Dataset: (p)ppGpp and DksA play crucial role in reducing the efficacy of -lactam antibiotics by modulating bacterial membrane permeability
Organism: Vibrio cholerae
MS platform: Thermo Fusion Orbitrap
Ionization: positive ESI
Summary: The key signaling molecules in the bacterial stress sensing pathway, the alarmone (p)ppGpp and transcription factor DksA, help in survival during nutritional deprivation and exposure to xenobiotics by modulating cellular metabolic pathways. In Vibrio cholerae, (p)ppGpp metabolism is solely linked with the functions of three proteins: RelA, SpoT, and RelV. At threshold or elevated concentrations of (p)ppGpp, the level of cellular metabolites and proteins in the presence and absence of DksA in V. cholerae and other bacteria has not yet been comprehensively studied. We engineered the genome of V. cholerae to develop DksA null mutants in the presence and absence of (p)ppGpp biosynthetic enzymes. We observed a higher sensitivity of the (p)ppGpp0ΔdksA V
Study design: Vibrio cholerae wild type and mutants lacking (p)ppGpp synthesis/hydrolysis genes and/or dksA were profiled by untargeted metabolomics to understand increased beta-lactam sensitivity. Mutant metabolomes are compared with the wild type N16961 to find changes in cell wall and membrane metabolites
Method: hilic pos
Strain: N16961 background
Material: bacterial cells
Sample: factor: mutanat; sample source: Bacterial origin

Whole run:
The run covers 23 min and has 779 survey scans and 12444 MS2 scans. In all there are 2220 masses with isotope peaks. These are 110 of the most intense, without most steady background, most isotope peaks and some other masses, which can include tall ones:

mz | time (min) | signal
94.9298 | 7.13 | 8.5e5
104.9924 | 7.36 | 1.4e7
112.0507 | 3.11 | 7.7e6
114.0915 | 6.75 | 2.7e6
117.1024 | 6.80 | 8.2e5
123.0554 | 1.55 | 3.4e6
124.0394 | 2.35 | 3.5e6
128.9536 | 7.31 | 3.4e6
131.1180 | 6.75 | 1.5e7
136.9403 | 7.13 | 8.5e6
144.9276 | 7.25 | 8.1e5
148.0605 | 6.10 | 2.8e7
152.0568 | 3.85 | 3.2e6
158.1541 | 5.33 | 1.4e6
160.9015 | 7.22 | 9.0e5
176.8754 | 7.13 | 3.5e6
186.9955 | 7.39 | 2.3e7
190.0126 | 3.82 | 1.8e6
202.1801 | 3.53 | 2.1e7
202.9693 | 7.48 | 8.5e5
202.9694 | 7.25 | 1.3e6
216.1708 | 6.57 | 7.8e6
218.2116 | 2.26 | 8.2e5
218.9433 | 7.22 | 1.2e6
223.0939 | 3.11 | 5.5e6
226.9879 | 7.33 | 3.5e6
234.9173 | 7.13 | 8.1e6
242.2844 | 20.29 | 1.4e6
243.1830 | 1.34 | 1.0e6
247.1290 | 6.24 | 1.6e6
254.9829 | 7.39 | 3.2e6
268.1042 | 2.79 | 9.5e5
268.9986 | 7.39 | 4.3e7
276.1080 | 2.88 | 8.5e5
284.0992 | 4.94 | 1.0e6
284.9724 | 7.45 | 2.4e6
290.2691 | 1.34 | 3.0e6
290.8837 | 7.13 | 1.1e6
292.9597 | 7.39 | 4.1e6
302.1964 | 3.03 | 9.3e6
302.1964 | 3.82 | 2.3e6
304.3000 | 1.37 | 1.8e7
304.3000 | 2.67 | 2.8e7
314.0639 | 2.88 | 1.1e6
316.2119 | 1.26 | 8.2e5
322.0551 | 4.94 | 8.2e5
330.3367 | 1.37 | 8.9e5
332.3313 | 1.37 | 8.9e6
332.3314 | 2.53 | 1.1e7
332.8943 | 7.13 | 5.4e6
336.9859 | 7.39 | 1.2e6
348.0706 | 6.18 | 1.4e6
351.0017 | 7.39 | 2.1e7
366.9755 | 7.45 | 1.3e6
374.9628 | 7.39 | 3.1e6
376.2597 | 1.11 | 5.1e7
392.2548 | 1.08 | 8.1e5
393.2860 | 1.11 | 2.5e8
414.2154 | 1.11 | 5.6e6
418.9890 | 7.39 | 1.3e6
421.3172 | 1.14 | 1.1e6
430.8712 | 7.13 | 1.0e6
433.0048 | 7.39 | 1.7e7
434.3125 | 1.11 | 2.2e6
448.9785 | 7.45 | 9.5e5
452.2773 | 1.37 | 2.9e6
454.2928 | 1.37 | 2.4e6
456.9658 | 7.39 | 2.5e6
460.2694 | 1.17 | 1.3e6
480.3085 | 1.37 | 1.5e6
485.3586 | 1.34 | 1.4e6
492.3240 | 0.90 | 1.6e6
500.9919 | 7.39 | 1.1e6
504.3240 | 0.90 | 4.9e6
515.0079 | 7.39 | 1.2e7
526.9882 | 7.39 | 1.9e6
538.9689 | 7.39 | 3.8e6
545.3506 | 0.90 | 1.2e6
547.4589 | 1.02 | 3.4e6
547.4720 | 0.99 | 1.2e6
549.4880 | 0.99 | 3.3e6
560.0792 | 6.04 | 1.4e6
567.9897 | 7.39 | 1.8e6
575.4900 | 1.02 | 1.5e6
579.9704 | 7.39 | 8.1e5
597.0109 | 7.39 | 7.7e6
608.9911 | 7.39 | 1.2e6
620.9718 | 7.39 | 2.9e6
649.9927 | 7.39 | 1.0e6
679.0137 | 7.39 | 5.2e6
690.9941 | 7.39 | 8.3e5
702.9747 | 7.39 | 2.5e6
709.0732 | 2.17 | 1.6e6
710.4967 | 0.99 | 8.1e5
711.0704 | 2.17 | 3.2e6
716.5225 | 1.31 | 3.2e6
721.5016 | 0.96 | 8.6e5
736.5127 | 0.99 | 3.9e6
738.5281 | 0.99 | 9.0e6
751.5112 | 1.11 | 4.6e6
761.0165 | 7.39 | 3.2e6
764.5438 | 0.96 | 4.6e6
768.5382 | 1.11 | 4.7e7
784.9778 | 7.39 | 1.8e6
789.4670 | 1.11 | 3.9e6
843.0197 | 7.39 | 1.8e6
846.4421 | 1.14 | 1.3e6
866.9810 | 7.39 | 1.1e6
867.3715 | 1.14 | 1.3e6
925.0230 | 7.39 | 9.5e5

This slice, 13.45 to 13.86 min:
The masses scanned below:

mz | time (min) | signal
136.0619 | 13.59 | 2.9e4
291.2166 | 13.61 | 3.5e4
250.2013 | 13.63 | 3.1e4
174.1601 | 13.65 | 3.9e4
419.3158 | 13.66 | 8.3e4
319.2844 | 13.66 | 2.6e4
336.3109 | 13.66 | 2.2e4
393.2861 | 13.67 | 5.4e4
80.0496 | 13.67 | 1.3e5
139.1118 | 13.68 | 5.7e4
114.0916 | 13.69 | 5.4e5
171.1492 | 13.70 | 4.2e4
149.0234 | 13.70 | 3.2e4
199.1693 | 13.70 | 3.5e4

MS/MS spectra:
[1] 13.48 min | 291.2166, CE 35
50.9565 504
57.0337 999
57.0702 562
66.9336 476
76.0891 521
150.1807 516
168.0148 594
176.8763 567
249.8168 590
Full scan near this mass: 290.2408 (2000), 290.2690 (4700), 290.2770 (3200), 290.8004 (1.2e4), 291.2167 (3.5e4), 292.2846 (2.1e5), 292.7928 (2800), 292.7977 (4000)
A weak lead: MG 12:0;O, C15H30O5, [M+H]+. Some main peaks are unassigned, so the spectrum may be mixed.

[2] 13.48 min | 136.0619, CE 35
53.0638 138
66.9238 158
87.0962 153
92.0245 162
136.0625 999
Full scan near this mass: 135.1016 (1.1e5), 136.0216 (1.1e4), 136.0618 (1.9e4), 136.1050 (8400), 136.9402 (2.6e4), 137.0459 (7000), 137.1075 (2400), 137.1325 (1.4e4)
The ion is C5H6N5+. The spectrum may be mixed.

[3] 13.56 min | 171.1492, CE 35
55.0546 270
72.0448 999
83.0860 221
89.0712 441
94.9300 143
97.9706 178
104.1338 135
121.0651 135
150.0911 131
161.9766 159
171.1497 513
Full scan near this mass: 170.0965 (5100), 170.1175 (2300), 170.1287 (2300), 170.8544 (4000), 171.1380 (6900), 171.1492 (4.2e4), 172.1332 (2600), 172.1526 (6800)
C9H19N2O+; most likely C9H18N2O as [M+H]+. No structure assigned.
Ranked candidates for C9H18N2O [M+H]+: 3-Cyclohexyl-1,1-dimethylurea, CN(C)C(=O)NC1CCCCC1 (25%); not listed (75%)
Peak formulas, by exact mass: 171.1497 C9H19N2O+ precursor; 89.0712 C3H9N2O+ (C6H10 lost); 83.0860 C6H11+ (C3H8N2O lost); 72.0448 C3H6NO+ (C6H13N lost); 55.0546 C4H7+

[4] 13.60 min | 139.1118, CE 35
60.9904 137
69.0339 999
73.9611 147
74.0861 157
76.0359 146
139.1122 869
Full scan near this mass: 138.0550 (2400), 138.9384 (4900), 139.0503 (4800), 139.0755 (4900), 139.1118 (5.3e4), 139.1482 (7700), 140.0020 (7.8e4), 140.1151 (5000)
The ion is C9H15O+.
Ranked candidates for C9H14O [M+H]+: Isophorone, CC1=CC(=O)CC(C)(C)C1 (34%); not listed (66%)
Peak formulas, by exact mass: 139.1122 C9H15O+ precursor; 69.0339 C4H5O+ (C5H10 lost)

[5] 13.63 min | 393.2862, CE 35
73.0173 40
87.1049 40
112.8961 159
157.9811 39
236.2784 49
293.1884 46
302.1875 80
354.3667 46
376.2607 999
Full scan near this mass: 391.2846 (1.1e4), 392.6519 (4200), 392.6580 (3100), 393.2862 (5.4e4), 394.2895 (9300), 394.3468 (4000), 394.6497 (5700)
Ion formula probably C21H37N4O3+. This scan alone may not settle the call.
Peak formulas, by exact mass: 376.2607 C21H34N3O3+ (NH3 lost); 293.1884 C16H25N2O3+

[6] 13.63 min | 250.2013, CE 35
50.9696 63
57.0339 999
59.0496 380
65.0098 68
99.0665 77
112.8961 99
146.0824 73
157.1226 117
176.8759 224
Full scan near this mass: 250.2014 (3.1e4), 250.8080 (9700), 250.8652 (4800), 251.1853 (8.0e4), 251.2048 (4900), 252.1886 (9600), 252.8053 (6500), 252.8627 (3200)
Ion formula probably C12H28NO4+.
Ranked candidates for C12H24O4 [M+NH4]+: C=CCOCC(C)OCC(C)OCC(C)O (31%); 2-[2-(2-prop-2-enoxypropoxy)propoxy]propan-1-ol, C=CCOC(C)COC(C)COC(C)CO (5%); not listed (64%)
Peak formulas, by exact mass: 157.1226 C9H17O2+; 59.0496 C3H7O+; 57.0339 C3H5O+

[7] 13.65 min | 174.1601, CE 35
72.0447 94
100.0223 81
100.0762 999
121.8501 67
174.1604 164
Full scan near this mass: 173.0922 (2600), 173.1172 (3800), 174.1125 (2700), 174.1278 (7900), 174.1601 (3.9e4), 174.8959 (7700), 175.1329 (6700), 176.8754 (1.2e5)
C8H20N3O+; most likely C8H19N3O as [M+H]+. No structure assigned.
Peak formulas, by exact mass: 174.1604 C8H20N3O+ precursor; 100.0762 C5H10NO+ (C3H10N2 lost); 72.0447 C3H6NO+

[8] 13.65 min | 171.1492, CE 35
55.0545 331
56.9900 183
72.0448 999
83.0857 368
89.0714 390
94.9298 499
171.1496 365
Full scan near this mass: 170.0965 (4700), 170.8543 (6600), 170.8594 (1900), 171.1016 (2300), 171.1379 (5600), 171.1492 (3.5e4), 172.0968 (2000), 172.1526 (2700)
Tentatively 3-Cyclohexyl-1,1-dimethylurea, CN(C)C(=O)NC1CCCCC1 (C9H18N2O, [M+H]+).
Ranked candidates for C9H18N2O [M+H]+: 3-Cyclohexyl-1,1-dimethylurea, CN(C)C(=O)NC1CCCCC1 (59%); N,N,4,4,6-pentamethyl-5,6-dihydro-1,3-oxazin-2-amine, CC1CC(C)(C)N=C(N(C)C)O1 (5%); not listed (36%)
Peak formulas, by exact mass: 171.1496 C9H19N2O+ precursor; 89.0714 C3H9N2O+ (C6H10 lost); 83.0857 C6H11+ (C3H8N2O lost); 72.0448 C3H6NO+ (C6H13N lost); 55.0545 C4H7+

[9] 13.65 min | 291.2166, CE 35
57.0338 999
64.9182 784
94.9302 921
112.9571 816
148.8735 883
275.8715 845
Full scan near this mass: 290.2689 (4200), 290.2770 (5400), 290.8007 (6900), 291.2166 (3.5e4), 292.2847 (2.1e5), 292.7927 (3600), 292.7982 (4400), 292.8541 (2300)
Ion formula probably C15H31O5+. Some main peaks are unassigned, so the spectrum may be mixed.

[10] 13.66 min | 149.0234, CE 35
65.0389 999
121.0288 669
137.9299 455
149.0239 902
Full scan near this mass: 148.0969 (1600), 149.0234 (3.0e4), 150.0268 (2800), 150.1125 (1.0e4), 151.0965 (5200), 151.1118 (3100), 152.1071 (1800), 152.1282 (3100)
The ion is C8H5O3+.
Peak formulas, by exact mass: 149.0239 C8H5O3+ precursor; 121.0288 C7H5O2+ (CO lost); 65.0389 C5H5+ (C3O3 lost)

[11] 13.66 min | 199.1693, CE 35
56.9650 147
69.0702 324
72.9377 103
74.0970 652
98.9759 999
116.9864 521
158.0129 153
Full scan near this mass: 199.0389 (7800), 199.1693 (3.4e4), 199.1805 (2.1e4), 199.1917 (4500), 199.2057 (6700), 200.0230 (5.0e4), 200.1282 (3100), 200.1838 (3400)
Ion formula probably C12H23O2+. Some main peaks are unassigned, so the spectrum may be mixed. The spectrum may be mixed.

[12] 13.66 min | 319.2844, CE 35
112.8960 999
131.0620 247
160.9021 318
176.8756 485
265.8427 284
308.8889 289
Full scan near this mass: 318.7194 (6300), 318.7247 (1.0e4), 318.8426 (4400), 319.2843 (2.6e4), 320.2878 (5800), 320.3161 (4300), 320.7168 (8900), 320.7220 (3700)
Ion formula probably C18H39O4+. This ion alone may not settle the call. Some main peaks are unassigned, so the spectrum may be mixed.

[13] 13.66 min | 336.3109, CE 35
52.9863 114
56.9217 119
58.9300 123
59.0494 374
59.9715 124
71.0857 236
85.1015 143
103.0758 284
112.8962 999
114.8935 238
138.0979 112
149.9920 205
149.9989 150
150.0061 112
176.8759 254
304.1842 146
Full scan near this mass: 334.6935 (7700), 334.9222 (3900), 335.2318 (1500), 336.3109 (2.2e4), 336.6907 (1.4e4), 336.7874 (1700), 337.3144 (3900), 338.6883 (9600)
C18H42NO4+; most likely C18H38O4 as [M+NH4]+. No structure assigned. Some main peaks are unassigned, so the spectrum may be mixed.

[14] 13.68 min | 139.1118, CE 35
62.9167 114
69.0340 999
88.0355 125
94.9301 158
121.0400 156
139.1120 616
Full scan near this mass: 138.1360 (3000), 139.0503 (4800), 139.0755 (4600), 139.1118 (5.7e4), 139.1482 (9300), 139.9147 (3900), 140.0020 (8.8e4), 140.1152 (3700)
The ion is C9H15O+.
Peak formulas, by exact mass: 139.1120 C9H15O+ precursor; 69.0340 C4H5O+ (C5H10 lost)

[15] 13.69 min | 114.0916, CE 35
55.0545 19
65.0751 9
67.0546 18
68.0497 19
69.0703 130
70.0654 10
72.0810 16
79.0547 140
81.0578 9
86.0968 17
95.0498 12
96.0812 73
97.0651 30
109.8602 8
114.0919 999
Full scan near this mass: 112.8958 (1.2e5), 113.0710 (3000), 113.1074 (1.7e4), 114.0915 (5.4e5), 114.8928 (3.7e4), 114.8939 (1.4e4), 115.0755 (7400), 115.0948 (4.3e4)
The ion is C6H12NO+.
Peak formulas, by exact mass: 114.0919 C6H12NO+ precursor; 97.0651 C6H9O+ (NH3 lost); 96.0812 C6H10N+ (H2O lost); 86.0968 C5H12N+ (CO lost); 79.0547 C6H7+ (H2O + NH3 lost); 72.0810 C4H10N+ (C2H2O lost); 70.0654 C4H8N+ (C2H4O lost); 69.0703 C5H9+ (CH3NO lost); 68.0497 C4H6N+ (C2H6O lost); 67.0546 C5H7+ (CH5NO lost); 55.0545 C4H7+ (C2H5NO lost)

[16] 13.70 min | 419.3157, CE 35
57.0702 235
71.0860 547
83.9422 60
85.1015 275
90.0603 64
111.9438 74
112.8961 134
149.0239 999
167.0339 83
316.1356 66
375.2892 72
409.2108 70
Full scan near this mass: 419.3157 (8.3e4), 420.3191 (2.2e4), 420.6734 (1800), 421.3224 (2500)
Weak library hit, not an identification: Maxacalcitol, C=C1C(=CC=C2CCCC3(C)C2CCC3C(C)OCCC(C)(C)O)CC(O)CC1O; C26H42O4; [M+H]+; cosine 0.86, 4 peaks. Candidate ion formulas, none certain: C26H43O4+ 0.78. If C26H43O4+: fragments: 167.0339 C8H7O4+, 149.0239 C8H5O3+, 85.1015 C6H13+, 71.0860 C5H11+, 57.0702 C4H9+.

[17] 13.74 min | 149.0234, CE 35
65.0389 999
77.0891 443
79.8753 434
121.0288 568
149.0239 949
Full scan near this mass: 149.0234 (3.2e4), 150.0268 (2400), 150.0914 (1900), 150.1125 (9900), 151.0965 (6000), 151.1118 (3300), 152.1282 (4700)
The ion is C8H5O3+.
Peak formulas, by exact mass: 149.0239 C8H5O3+ precursor; 121.0288 C7H5O2+ (CO lost); 65.0389 C5H5+ (C3O3 lost)

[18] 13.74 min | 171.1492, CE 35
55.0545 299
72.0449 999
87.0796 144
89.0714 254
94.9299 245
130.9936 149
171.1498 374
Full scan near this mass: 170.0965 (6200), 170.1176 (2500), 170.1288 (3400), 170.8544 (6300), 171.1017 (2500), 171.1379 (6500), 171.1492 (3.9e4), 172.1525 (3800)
C9H19N2O+; most likely C9H18N2O as [M+H]+. No structure assigned.
Ranked candidates for C9H18N2O [M+H]+: 3-Cyclohexyl-1,1-dimethylurea, CN(C)C(=O)NC1CCCCC1 (33%); N,N,4,4,6-pentamethyl-5,6-dihydro-1,3-oxazin-2-amine, CC1CC(C)(C)N=C(N(C)C)O1 (4%); not listed (63%)
Peak formulas, by exact mass: 171.1498 C9H19N2O+ precursor; 89.0714 C3H9N2O+ (C6H10 lost); 72.0449 C3H6NO+ (C6H13N lost); 55.0545 C4H7+

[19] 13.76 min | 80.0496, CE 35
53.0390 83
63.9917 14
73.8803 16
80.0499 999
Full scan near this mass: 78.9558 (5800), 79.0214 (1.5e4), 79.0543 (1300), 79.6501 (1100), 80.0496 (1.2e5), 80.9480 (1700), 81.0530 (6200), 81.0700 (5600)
The ion is C5H6N+.
Peak formulas, by exact mass: 80.0499 C5H6N+ precursor; 53.0390 C4H5+ (HCN lost)

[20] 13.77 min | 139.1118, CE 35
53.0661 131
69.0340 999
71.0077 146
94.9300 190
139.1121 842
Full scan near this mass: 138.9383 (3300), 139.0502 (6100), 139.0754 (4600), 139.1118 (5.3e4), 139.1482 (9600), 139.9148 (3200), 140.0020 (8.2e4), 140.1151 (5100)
The ion is C9H15O+.
Ranked candidates for C9H14O [M+H]+: Isophorone, CC1=CC(=O)CC(C)(C)C1 (15%); not listed (85%)
Peak formulas, by exact mass: 139.1121 C9H15O+ precursor; 69.0340 C4H5O+ (C5H10 lost)

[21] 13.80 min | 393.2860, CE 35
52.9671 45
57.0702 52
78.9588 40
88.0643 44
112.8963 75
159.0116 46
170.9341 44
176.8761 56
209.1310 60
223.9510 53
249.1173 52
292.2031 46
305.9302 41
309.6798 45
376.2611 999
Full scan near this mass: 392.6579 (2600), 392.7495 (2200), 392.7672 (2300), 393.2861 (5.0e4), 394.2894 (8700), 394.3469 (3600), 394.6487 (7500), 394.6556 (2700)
Ion formula probably C21H37N4O3+. This scan alone may not settle the call.
Peak formulas, by exact mass: 376.2611 C21H34N3O3+ (NH3 lost); 292.2031 C16H26N3O2+; 57.0702 C4H9+

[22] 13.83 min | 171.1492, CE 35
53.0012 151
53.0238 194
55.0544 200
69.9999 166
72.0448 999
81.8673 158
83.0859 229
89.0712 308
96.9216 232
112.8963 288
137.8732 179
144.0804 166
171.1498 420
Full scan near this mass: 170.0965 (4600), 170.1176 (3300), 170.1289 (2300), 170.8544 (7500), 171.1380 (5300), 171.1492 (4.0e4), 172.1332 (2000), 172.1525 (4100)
Tentatively 3-Cyclohexyl-1,1-dimethylurea, CN(C)C(=O)NC1CCCCC1 (C9H18N2O, [M+H]+). This scan alone may not settle the call.
Ranked candidates for C9H18N2O [M+H]+: 3-Cyclohexyl-1,1-dimethylurea, CN(C)C(=O)NC1CCCCC1 (51%); N,N,4,4,6-pentamethyl-5,6-dihydro-1,3-oxazin-2-amine, CC1CC(C)(C)N=C(N(C)C)O1 (6%); not listed (43%)
Peak formulas, by exact mass: 171.1498 C9H19N2O+ precursor; 89.0712 C3H9N2O+ (C6H10 lost); 83.0859 C6H11+ (C3H8N2O lost); 72.0448 C3H6NO+ (C6H13N lost); 55.0544 C4H7+

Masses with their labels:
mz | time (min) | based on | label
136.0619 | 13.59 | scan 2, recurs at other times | probably C5H6N5+ (the spectrum may be mixed) (perhaps background, or a peak's tail)
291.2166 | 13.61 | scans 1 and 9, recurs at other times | tentatively MG 12:0;O, C15H30O5 [M+H]+ (the spectrum may be mixed) (perhaps background, or a peak's tail)
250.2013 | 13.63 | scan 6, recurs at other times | tentatively C12H28NO4+ (perhaps background, or a peak's tail)
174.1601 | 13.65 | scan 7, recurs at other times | probably C8H19N3O [M+H]+ (perhaps background, or a peak's tail)
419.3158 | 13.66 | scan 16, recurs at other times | unknown (perhaps background, or a peak's tail)
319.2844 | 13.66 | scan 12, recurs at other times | tentatively C18H39O4+ (the spectrum may be mixed) (perhaps background, or a peak's tail)
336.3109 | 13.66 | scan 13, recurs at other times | probably C18H38O4 [M+NH4]+ (the spectrum may be mixed) (perhaps background, or a peak's tail)
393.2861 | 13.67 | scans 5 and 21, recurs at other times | tentatively C21H37N4O3+ (perhaps background, or a peak's tail)
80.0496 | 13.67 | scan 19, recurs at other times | C5H6N+ (perhaps background, or a peak's tail)
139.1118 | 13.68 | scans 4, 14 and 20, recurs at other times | C9H15O+ (perhaps background, or a peak's tail)
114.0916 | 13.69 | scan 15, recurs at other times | C6H12NO+ (perhaps background, or a peak's tail)
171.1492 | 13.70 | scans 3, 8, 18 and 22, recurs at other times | tentatively 3-Cyclohexyl-1,1-dimethylurea, C9H18N2O [M+H]+ (perhaps background, or a peak's tail)
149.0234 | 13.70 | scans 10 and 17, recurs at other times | C8H5O3+ (perhaps background, or a peak's tail)
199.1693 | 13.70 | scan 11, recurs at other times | tentatively C12H23O2+ (the spectrum may be mixed) (perhaps background, or a peak's tail)